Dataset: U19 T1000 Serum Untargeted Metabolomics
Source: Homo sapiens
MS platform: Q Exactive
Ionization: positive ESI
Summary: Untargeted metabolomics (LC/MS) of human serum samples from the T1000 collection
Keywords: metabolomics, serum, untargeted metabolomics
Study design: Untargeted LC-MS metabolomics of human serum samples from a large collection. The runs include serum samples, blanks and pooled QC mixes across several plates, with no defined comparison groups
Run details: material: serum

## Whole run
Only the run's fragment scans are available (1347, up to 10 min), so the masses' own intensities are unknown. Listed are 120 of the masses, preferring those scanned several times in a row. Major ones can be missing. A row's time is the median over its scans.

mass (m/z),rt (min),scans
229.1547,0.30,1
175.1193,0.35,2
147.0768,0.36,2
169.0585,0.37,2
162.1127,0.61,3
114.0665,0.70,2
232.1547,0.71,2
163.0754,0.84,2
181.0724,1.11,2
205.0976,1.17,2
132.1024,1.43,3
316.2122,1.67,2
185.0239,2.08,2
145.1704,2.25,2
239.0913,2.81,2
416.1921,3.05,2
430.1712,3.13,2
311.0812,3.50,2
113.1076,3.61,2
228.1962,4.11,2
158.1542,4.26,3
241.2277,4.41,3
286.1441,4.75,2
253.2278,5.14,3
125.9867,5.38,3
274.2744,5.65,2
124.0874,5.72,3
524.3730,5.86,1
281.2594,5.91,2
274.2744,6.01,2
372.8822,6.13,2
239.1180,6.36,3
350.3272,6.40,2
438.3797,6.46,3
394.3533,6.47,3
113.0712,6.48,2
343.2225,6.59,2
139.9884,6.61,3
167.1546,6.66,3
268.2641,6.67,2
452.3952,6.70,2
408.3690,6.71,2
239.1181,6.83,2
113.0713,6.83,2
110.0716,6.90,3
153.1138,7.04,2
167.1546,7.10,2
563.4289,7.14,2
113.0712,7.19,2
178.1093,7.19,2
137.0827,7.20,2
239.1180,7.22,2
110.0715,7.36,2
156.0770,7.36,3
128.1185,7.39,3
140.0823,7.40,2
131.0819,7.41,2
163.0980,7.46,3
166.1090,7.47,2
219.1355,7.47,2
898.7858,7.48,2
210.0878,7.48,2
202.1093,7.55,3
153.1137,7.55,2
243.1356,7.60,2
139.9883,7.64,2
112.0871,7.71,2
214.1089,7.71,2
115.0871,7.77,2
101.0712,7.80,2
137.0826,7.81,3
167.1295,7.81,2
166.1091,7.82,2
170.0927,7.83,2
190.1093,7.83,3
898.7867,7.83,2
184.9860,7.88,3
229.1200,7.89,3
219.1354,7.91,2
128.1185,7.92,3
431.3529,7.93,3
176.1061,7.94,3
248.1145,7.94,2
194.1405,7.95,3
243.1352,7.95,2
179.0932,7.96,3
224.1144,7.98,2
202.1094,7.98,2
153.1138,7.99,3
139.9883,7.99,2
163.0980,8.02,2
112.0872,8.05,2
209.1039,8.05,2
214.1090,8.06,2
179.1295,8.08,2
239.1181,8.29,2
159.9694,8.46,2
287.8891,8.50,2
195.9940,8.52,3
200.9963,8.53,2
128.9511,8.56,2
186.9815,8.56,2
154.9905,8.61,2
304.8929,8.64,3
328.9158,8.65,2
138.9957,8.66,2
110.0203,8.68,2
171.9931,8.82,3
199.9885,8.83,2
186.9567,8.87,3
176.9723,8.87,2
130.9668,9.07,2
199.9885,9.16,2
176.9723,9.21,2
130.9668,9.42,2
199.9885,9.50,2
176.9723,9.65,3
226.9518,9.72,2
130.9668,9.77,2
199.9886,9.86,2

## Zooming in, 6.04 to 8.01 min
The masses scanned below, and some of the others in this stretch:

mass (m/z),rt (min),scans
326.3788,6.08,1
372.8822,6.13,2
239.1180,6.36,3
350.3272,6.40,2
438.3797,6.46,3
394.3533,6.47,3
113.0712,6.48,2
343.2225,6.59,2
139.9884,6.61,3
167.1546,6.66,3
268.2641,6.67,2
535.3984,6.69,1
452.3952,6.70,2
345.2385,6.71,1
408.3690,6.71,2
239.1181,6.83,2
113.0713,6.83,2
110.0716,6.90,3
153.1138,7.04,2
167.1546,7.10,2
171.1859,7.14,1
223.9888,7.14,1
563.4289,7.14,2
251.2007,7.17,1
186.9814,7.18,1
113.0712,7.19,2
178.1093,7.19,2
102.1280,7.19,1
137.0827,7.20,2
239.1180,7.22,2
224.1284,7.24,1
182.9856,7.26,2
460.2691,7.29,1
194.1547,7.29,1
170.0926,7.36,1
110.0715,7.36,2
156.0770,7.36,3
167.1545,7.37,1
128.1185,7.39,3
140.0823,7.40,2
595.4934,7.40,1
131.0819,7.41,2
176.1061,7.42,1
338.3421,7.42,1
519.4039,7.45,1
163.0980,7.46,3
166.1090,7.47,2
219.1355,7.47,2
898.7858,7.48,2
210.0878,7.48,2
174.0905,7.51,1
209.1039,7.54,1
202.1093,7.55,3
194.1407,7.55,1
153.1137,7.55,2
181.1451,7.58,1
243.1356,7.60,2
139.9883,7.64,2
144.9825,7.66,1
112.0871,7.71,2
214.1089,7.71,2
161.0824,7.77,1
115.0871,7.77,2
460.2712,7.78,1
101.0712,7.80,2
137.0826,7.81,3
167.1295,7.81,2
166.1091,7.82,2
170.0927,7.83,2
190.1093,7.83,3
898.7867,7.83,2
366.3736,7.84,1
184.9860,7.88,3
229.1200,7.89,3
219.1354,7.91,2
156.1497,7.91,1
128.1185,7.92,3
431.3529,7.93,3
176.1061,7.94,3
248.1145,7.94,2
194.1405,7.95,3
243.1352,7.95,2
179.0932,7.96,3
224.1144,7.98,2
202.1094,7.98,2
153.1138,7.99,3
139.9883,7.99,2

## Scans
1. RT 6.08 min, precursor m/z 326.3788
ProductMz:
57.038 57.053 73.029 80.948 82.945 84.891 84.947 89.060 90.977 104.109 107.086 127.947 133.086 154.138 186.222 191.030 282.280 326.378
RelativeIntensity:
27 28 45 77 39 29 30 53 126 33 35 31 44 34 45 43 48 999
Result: Tentative composition C22H48N+. A better scan would help confirm this.

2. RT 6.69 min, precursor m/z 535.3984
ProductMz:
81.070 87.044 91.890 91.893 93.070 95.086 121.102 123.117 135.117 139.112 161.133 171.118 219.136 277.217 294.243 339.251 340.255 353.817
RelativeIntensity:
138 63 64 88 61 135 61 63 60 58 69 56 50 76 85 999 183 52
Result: By mass alone: 171.118 C13H15+, 161.133 C12H17+, 139.112 C9H15O+, 135.117 C10H15+, 123.117 C9H15+, 121.102 C9H13+, 95.086 C7H11+, 93.070 C7H9+, 87.044 C4H7O2+, 81.070 C6H9+. No formula scored well. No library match.

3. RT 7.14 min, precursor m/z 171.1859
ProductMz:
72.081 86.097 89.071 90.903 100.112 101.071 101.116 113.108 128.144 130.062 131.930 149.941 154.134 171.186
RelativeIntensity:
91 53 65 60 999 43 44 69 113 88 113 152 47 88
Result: Ion C10H23N2+, likely [M+H]+ of C10H22N2; structure open.
Fragment ions:
72.081 C4H10N+ (loss of C6H13N)
86.097 C5H12N+ (loss of C5H11N)
100.112 C6H14N+ (loss of C4H9N)
113.108 C6H13N2+ (loss of C4H10)
128.144 C8H18N+ (loss of C2H5N)
171.186 C10H23N2+ (precursor)

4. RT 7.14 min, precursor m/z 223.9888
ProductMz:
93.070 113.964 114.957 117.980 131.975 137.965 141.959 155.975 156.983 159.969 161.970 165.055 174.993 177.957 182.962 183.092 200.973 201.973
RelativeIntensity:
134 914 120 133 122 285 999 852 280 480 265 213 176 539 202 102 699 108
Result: Reads as inorganic or metal-containing ion.

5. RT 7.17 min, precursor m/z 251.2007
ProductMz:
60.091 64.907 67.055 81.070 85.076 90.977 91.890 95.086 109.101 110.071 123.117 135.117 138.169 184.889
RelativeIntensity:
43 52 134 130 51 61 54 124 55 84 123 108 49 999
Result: Tentative composition C16H27O2+. A better scan would help confirm this. Some main peaks are unassigned, so the spectrum may be mixed.

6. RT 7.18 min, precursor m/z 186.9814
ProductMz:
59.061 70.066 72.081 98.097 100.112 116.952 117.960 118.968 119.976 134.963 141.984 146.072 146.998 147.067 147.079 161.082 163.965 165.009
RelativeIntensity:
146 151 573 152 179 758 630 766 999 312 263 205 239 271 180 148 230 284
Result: Reads as inorganic or metal-containing ion.

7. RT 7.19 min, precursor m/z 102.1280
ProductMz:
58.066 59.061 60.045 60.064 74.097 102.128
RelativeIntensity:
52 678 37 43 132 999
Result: The ion is C6H16N+.

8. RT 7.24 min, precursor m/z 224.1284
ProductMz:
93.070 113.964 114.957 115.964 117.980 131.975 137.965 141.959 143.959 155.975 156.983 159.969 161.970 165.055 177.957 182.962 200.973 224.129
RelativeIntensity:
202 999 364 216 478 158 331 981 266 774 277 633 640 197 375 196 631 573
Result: Tentative composition C12H18NO3+. A better scan would help confirm this. Some main peaks are unassigned, so the spectrum may be mixed.

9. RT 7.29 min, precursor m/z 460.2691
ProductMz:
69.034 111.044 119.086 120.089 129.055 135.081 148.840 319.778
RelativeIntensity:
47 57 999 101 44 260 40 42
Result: Tentative composition C26H38NO6+. A better scan would help confirm this.
Fragment ions:
69.034 C4H5O+
111.044 C6H7O2+
119.086 C9H11+
129.055 C6H9O3+
135.081 C9H11O+

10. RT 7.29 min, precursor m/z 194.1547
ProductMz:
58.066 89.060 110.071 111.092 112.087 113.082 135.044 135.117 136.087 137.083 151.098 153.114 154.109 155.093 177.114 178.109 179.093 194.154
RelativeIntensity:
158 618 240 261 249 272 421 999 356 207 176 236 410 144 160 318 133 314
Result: Tentative composition C12H20NO+. A better scan would help confirm this.

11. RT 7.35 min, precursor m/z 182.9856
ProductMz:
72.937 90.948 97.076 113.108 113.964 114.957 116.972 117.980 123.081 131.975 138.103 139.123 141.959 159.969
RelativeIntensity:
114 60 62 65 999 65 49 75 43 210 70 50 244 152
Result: Reads as inorganic or metal-containing ion.

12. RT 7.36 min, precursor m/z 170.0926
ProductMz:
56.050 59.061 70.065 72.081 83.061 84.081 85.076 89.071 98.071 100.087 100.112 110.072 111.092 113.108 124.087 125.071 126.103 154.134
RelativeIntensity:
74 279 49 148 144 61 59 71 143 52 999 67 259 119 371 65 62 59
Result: Ion C7H12N3O2+, likely [M+H]+ of C7H11N3O2; structure open.
Chance of each structure:
1-Methyl-L-histidine, Cn1cnc(CC(N)C(=O)O)c1 as [M+H]+ 0.06
3-methylhistidine, C[n+]1c[nH]cc1CC(N)C(=O)O as [M+H]+ 0.06
2-(1H-imidazol-5-ylmethylamino)propanoic acid, CC(NCc1cnc[nH]1)C(=O)O as [M+H]+ 0.04
not listed 0.84
Fragment ions:
56.050 C3H6N+
59.061 C2H7N2+
70.065 C4H8N+
72.081 C4H10N+ (loss of C3H2N2O2)
83.061 C4H7N2+ (loss of C3H5NO2)
84.081 C5H10N+ (loss of C2H2N2O2)
85.076 C4H9N2+ (loss of C3H3NO2)
89.071 C3H9N2O+ (loss of C4H3NO)
98.071 C4H8N3+ (loss of C3H4O2)
100.087 C4H10N3+ (loss of C3H2O2)
110.072 C5H8N3+ (loss of C2H4O2)
111.092 C6H11N2+ (loss of CHNO2)
124.087 C6H10N3+ (loss of CH2O2)
125.071 C6H9N2O+ (loss of CH3NO)
126.103 C6H12N3+ (loss of CO2)

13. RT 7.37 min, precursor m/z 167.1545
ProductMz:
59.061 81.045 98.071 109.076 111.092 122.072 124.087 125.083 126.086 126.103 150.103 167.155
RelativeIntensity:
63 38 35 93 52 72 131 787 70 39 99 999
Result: Tentative composition C10H19N2+. May be an in-source fragment.

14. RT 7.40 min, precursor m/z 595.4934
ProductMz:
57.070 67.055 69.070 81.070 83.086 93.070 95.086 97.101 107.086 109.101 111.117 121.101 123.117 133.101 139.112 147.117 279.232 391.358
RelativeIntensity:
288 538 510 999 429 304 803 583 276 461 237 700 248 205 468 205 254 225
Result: Ion C36H67O6+, likely [M+H]+ of C36H66O6; structure open.
Fragment ions:
57.070 C4H9+
67.055 C5H7+
69.070 C5H9+
81.070 C6H9+
83.086 C6H11+
93.070 C7H9+
95.086 C7H11+
97.101 C7H13+
107.086 C8H11+
109.101 C8H13+
111.117 C8H15+
121.101 C9H13+
123.117 C9H15+
133.101 C10H13+
139.112 C9H15O+
147.117 C11H15+
279.232 C18H31O2+
391.358 C26H47O2+

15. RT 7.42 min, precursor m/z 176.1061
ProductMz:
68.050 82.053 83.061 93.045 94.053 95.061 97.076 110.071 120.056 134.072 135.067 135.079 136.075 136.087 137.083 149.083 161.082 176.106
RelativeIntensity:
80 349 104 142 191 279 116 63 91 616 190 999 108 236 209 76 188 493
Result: By mass alone: 161.082 C8H9N4+, 149.083 C7H9N4+, 137.083 C6H9N4+, 136.087 C7H10N3+, 135.067 C6H7N4+, 134.072 C7H8N3+, 120.056 C6H6N3+, 110.071 C5H8N3+, 68.050 C4H6N+. No formula scored well. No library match.

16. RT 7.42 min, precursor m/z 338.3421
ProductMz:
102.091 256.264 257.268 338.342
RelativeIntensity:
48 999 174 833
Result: Likely N-cyclohexylhexadecanamide, CCCCCCCCCCCCCCCC(=O)NC1CCCCC1 or a close isomer (C22H43NO, [M+H]+). Class: Fatty Acyls.
Fragment ions:
102.091 C5H12NO+
256.264 C16H34NO+ (loss of C6H10)
338.342 C22H44NO+ (precursor)

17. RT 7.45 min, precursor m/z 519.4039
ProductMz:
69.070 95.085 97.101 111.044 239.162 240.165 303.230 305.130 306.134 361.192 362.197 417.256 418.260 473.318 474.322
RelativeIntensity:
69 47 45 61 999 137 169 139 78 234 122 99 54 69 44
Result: By mass alone: 111.044 C6H7O2+, 69.070 C5H9+. No formula scored well. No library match.

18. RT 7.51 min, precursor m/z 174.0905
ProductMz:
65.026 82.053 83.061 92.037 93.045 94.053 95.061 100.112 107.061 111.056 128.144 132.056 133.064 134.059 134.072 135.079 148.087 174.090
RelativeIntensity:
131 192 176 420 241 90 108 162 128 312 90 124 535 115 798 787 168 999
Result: By mass alone: 134.072 C7H8N3+, 132.056 C7H6N3+, 107.061 C6H7N2+, 100.112 C6H14N+. No formula scored well. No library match.

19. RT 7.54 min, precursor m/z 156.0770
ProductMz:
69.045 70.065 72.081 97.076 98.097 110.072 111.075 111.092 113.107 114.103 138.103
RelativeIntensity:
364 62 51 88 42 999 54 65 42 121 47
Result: [M+H]+ of C6H9N3O2; best candidate, uncertain: histidine, NC(Cc1c[nH]cn1)C(=O)O.
Chance of each structure for C6H9N3O2 [M+H]+:
histidine, NC(Cc1c[nH]cn1)C(=O)O 0.63
not listed 0.37
Fragment ions:
69.045 C3H5N2+ (loss of C3H5NO2)
70.065 C4H8N+ (loss of C2H2N2O2)
72.081 C4H10N+ (loss of C2N2O2)
97.076 C5H9N2+ (loss of CHNO2)
110.072 C5H8N3+ (loss of CH2O2)

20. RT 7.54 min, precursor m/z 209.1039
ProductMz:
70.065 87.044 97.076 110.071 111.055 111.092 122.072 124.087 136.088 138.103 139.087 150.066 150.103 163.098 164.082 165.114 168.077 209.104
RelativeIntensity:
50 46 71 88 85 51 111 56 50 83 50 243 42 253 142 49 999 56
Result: Tentative composition C9H13N4O2+.
Fragment ions:
70.065 C4H8N+
87.044 C4H7O2+
97.076 C5H9N2+
110.071 C5H8N3+ (loss of C4H5NO2)
111.055 C5H7N2O+ (loss of C4H6N2O)
111.092 C6H11N2+ (loss of C3H2N2O2)
122.072 C6H8N3+ (loss of C3H5NO2)
124.087 C6H10N3+ (loss of C3H3NO2)
136.088 C7H10N3+ (loss of C2H3NO2)
138.103 C7H12N3+ (loss of C2HNO2)
139.087 C7H11N2O+ (loss of C2H2N2O)
150.066 C7H8N3O+ (loss of C2H5NO)
150.103 C8H12N3+ (loss of CHNO2)
163.098 C8H11N4+ (loss of CH2O2)
164.082 C8H10N3O+ (loss of CH3NO)
165.114 C8H13N4+ (loss of CO2)
168.077 C7H10N3O2+ (loss of C2H3N)
209.104 C9H13N4O2+ (precursor)

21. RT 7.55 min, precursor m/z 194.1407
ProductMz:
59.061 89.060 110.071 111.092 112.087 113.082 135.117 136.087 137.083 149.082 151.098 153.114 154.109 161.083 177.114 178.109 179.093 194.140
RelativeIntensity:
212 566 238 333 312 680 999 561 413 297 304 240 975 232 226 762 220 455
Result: Tentative composition C9H16N5+.
Fragment ions:
59.061 C2H7N2+
110.071 C5H8N3+ (loss of C4H8N2)
111.092 C6H11N2+ (loss of C3H5N3)
112.087 C5H10N3+ (loss of C4H6N2)
113.082 C4H9N4+ (loss of C5H7N)
136.087 C7H10N3+ (loss of C2H6N2)
137.083 C6H9N4+ (loss of C3H7N)
149.082 C7H9N4+ (loss of C2H7N)
151.098 C7H11N4+ (loss of C2H5N)
153.114 C7H13N4+ (loss of C2H3N)
154.109 C6H12N5+ (loss of C3H4)
178.109 C8H12N5+ (loss of CH4)
194.140 C9H16N5+ (precursor)

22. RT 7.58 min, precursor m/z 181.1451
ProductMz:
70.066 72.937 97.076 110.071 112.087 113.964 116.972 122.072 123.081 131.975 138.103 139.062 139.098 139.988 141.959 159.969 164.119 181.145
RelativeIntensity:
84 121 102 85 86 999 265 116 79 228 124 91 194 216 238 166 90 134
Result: The ion is C9H17N4+. This ion alone may not settle the call. Some main peaks are unassigned, so the spectrum may be mixed.

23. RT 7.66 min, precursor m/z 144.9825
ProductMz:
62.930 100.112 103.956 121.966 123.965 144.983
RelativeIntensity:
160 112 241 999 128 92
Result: Reads as inorganic or metal-containing ion.

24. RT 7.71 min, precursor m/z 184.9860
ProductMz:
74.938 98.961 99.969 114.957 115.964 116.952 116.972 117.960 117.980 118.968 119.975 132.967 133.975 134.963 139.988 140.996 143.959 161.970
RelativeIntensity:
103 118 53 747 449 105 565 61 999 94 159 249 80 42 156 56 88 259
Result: Reads as inorganic or metal-containing ion. A better scan would help confirm this.

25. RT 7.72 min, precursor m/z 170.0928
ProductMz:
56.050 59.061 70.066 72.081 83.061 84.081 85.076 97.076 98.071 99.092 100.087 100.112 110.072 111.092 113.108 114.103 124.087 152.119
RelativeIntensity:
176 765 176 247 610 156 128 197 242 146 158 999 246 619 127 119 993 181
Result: Ion C7H12N3O2+, likely [M+H]+ of C7H11N3O2; structure open.
Chance of each structure:
1-Methyl-L-histidine, Cn1cnc(CC(N)C(=O)O)c1 as [M+H]+ 0.06
3-methylhistidine, C[n+]1c[nH]cc1CC(N)C(=O)O as [M+H]+ 0.06
2-(1H-imidazol-5-ylmethylamino)propanoic acid, CC(NCc1cnc[nH]1)C(=O)O as [M+H]+ 0.04
not listed 0.84
Fragment ions:
56.050 C3H6N+
59.061 C2H7N2+
70.066 C4H8N+
72.081 C4H10N+ (loss of C3H2N2O2)
83.061 C4H7N2+ (loss of C3H5NO2)
84.081 C5H10N+ (loss of C2H2N2O2)
85.076 C4H9N2+ (loss of C3H3NO2)
97.076 C5H9N2+ (loss of C2H3NO2)
98.071 C4H8N3+ (loss of C3H4O2)
99.092 C5H11N2+ (loss of C2HNO2)
100.087 C4H10N3+ (loss of C3H2O2)
110.072 C5H8N3+ (loss of C2H4O2)
111.092 C6H11N2+ (loss of CHNO2)
114.103 C5H12N3+ (loss of C2O2)
124.087 C6H10N3+ (loss of CH2O2)

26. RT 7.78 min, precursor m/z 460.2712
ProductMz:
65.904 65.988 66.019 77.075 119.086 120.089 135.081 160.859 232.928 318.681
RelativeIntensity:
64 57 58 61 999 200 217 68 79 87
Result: Tentative composition C26H38NO6+. A better scan would help confirm this.
Fragment ions:
119.086 C9H11+
135.081 C9H11O+

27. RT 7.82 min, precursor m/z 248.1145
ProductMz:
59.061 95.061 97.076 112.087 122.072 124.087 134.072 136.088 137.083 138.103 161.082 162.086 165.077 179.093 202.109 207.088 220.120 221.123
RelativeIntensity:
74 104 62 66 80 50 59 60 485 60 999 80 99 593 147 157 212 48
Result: Tentative composition C11H14N5O2+.
Fragment ions:
59.061 C2H7N2+
95.061 C5H7N2+
97.076 C5H9N2+
112.087 C5H10N3+
122.072 C6H8N3+
124.087 C6H10N3+
134.072 C7H8N3+
136.088 C7H10N3+
137.083 C6H9N4+
138.103 C7H12N3+
161.082 C8H9N4+ (loss of C3H5NO2)
165.077 C7H9N4O+ (loss of C4H5NO)
179.093 C8H11N4O+ (loss of C3H3NO)
202.109 C10H12N5+ (loss of CH2O2)
207.088 C9H11N4O2+ (loss of C2H3N)
220.120 C10H14N5O+ (loss of CO)

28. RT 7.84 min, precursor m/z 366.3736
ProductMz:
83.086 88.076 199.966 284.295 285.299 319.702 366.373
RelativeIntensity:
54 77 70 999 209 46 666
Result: Tentative composition C24H48NO+. A better scan would help confirm this.
Chance of each structure for C24H47NO [M+H]+:
N-cyclohexyloctadecanamide, CCCCCCCCCCCCCCCCCC(=O)NC1CCCCC1 0.13
N-cyclohexyl-7-ethyl-2-pentylundecanamide, CCCCCC(CCCCC(CC)CCCC)C(=O)NC1CCCCC1 0.03
N-(3-ethylcyclobutyl)octadecanamide, CCCCCCCCCCCCCCCCCC(=O)NC1CC(CC)C1 0.03
not listed 0.81
Fragment ions:
83.086 C6H11+
88.076 C4H10NO+
284.295 C18H38NO+ (loss of C6H10)
366.373 C24H48NO+ (precursor)

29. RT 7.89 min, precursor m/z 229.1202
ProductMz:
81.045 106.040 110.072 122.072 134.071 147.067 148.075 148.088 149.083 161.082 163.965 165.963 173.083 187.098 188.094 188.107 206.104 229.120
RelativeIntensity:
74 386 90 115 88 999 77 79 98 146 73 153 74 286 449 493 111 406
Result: Tentative composition C11H13N6+. The call may need more than this one scan.
Fragment ions:
81.045 C4H5N2+
106.040 C5H4N3+
110.072 C5H8N3+
122.072 C6H8N3+
134.071 C7H8N3+ (loss of C4H5N3)
147.067 C7H7N4+ (loss of C4H6N2)
148.088 C8H10N3+ (loss of C3H3N3)
149.083 C7H9N4+ (loss of C4H4N2)
161.082 C8H9N4+ (loss of C3H4N2)
173.083 C9H9N4+ (loss of C2H4N2)
187.098 C10H11N4+ (loss of CH2N2)
188.094 C9H10N5+ (loss of C2H3N)
188.107 C10H12N4+•
229.120 C11H13N6+ (precursor)

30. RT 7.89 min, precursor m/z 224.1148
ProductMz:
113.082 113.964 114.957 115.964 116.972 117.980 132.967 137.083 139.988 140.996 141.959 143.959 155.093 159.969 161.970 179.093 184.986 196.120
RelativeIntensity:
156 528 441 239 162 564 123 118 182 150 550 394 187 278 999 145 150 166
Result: Losses from the precursor: CO to 196.120, CH3NO to 179.093. By mass alone: 155.093 C6H11N4O+, 137.083 C6H9N4+, 113.082 C4H9N4+. No formula scored well. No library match.

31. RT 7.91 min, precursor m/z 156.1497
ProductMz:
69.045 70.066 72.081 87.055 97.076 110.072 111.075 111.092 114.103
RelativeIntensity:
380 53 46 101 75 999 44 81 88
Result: Ion C8H18N3+, likely [M+H]+ of C8H17N3; structure open. Some main peaks are unassigned, so the spectrum may be mixed.

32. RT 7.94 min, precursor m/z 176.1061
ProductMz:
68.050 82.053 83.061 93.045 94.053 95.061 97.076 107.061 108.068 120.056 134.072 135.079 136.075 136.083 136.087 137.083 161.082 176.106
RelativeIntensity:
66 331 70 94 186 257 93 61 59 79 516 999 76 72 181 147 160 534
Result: By mass alone: 161.082 C8H9N4+, 137.083 C6H9N4+, 136.087 C7H10N3+, 134.072 C7H8N3+, 120.056 C6H6N3+, 107.061 C6H7N2+, 68.050 C4H6N+. No formula scored well. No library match.

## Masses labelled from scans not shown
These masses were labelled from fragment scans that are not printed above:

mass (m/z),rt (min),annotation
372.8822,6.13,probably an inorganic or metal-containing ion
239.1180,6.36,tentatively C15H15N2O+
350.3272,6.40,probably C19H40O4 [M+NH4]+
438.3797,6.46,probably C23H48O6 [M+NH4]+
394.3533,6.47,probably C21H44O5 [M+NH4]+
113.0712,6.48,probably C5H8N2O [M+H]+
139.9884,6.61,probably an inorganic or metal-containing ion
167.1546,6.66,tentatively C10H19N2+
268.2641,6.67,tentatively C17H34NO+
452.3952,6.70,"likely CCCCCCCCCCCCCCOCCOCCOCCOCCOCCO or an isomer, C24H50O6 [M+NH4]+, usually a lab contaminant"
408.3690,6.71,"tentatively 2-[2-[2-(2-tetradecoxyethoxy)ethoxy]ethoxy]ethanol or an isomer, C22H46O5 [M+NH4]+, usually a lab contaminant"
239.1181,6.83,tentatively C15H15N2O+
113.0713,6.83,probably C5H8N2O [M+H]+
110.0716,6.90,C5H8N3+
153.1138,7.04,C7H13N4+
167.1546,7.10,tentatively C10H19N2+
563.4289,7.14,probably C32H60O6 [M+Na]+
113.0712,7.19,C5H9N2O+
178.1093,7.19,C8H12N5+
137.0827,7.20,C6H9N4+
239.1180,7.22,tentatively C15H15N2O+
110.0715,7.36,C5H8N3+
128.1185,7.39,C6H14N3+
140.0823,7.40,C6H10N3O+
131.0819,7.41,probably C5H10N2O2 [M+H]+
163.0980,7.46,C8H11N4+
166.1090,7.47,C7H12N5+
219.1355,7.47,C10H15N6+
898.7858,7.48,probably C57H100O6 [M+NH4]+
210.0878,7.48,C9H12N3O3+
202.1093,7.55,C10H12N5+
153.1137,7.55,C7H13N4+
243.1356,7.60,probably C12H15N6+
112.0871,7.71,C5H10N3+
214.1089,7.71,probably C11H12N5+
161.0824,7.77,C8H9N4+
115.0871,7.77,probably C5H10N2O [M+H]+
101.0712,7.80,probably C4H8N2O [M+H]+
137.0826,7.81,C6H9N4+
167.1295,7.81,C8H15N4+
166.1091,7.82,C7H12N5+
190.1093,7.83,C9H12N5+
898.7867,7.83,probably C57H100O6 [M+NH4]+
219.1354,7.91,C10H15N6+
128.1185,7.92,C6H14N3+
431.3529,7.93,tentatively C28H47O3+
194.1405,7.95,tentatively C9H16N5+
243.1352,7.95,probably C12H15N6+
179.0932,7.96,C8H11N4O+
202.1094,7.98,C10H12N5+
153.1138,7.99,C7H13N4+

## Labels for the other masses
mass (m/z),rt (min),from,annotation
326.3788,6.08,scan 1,tentatively C22H48N+
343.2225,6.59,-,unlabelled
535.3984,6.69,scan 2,unlabelled
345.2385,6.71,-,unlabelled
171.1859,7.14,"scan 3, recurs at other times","probably C10H22N2 [M+H]+ (perhaps background, or a peak's tail)"
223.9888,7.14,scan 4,probably an inorganic or metal-containing ion
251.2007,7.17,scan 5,tentatively C16H27O2+ (the spectrum may be mixed)
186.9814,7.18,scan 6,probably an inorganic or metal-containing ion
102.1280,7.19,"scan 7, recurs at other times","probably C6H16N+ (perhaps background, or a peak's tail)"
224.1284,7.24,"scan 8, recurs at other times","tentatively C12H18NO3+ (the spectrum may be mixed) (perhaps background, or a peak's tail)"
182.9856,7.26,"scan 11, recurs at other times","probably an inorganic or metal-containing ion (perhaps background, or a peak's tail)"
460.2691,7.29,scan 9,tentatively C26H38NO6+
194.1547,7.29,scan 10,tentatively C12H20NO+
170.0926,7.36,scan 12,probably C7H11N3O2 [M+H]+
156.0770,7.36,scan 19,"tentatively histidine, C6H9N3O2 [M+H]+"
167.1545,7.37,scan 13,tentatively C10H19N2+
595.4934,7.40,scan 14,probably C36H66O6 [M+H]+
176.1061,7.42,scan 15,unlabelled
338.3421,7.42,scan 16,"likely N-cyclohexylhexadecanamide or an isomer, C22H43NO [M+H]+, usually a lab contaminant"
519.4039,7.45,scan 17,unlabelled
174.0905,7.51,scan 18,unlabelled
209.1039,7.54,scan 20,tentatively C9H13N4O2+
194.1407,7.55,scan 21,tentatively C9H16N5+
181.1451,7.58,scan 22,probably C9H17N4+ (the spectrum may be mixed)
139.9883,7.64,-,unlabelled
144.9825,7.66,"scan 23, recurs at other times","probably an inorganic or metal-containing ion (perhaps background, or a peak's tail)"
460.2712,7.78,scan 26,tentatively C26H38NO6+
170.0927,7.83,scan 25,probably C7H11N3O2 [M+H]+
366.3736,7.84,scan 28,tentatively C24H48NO+
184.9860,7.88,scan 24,probably an inorganic or metal-containing ion
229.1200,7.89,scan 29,tentatively C11H13N6+
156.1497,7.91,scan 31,probably C8H17N3 [M+H]+ (the spectrum may be mixed)
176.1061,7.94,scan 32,unlabelled
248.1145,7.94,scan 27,tentatively C11H14N5O2+
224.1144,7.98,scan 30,unlabelled
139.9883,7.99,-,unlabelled